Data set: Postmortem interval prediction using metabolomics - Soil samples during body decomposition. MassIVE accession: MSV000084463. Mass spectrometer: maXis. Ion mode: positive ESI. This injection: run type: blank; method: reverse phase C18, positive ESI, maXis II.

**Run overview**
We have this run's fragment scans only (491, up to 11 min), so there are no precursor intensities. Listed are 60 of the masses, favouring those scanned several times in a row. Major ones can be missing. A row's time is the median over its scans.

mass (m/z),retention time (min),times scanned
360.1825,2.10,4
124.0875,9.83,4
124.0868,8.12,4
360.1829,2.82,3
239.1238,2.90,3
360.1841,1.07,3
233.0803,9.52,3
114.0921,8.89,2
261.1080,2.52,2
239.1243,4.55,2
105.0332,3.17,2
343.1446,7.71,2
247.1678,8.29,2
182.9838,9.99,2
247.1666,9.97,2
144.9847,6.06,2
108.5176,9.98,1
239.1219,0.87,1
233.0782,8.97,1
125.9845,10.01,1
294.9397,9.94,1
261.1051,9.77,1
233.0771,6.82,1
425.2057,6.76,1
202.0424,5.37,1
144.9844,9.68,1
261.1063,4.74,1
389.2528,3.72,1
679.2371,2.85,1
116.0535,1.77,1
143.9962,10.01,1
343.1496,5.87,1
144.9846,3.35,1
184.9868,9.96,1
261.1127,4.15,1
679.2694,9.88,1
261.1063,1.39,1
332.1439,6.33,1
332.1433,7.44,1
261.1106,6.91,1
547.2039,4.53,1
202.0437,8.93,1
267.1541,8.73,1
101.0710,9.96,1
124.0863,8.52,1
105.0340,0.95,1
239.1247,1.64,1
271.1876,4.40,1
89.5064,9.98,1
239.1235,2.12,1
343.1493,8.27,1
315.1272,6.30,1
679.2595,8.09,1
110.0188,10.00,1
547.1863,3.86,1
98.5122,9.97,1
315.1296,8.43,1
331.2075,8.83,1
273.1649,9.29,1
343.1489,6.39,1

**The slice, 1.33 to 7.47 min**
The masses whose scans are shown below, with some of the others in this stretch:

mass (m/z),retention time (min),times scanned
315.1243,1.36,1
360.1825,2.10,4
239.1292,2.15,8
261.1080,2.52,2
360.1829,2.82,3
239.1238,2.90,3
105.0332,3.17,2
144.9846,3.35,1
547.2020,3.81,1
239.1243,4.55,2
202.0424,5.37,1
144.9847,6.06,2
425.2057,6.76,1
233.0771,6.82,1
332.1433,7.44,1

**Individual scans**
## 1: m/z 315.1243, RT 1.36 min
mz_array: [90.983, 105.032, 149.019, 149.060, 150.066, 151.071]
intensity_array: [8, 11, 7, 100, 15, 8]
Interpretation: Likely Diethylene glycol dibenzoate, O=C(OCCOCCOC(=O)c1ccccc1)c1ccccc1 (C18H18O5, [M+H]+).
Candidates for C18H18O5 [M+H]+, with the chance of each: Diethylene glycol dibenzoate, O=C(OCCOCCOC(=O)c1ccccc1)c1ccccc1 87%; none of these 13%
Peaks: 105.032 = C7H5O+ benzoyl; 149.060 = C9H9O2+ (*CCOC(=O)c1ccccc1)

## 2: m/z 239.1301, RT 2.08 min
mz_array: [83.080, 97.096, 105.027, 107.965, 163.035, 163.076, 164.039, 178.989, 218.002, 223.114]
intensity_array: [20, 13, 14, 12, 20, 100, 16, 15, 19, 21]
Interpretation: Composition C13H19O4+; not identified further. This scan alone may not settle the call. Some main peaks are unassigned, so the spectrum may be mixed.

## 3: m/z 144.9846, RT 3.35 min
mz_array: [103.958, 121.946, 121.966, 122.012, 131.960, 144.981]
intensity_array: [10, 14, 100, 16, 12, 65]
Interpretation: Reads as inorganic or metal-containing ion. This scan alone may not settle the call.

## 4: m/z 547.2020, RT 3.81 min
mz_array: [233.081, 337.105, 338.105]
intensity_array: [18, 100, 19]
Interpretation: Tentative formulas, best first: C28H32N2NaO8+, score 0.17.

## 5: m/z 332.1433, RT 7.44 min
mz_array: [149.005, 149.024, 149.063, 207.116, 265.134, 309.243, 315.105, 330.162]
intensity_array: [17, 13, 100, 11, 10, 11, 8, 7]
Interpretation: Ion formula probably C16H23NNaO5+. This ion alone may not settle the call. Some main peaks are unassigned, so the spectrum may be mixed.

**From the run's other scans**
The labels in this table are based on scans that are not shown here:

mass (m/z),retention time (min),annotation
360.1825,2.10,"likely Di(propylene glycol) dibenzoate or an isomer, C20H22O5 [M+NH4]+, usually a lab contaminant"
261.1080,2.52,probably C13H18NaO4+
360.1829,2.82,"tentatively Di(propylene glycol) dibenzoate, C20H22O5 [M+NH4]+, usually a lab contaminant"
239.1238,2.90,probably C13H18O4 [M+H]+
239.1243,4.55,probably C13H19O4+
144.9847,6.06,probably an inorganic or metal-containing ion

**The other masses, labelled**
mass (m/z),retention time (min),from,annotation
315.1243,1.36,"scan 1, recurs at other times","likely Diethylene glycol dibenzoate, C18H18O5 [M+H]+, usually a lab contaminant (perhaps background, or a peak's tail)"
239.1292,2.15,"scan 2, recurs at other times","probably C13H19O4+ (the spectrum may be mixed) (perhaps background, or a peak's tail)"
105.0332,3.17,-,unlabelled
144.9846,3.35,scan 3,probably an inorganic or metal-containing ion
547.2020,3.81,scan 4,unlabelled
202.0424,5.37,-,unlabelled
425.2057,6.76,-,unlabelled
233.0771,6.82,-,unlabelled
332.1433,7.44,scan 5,tentatively C16H23NNaO5+ (the spectrum may be mixed)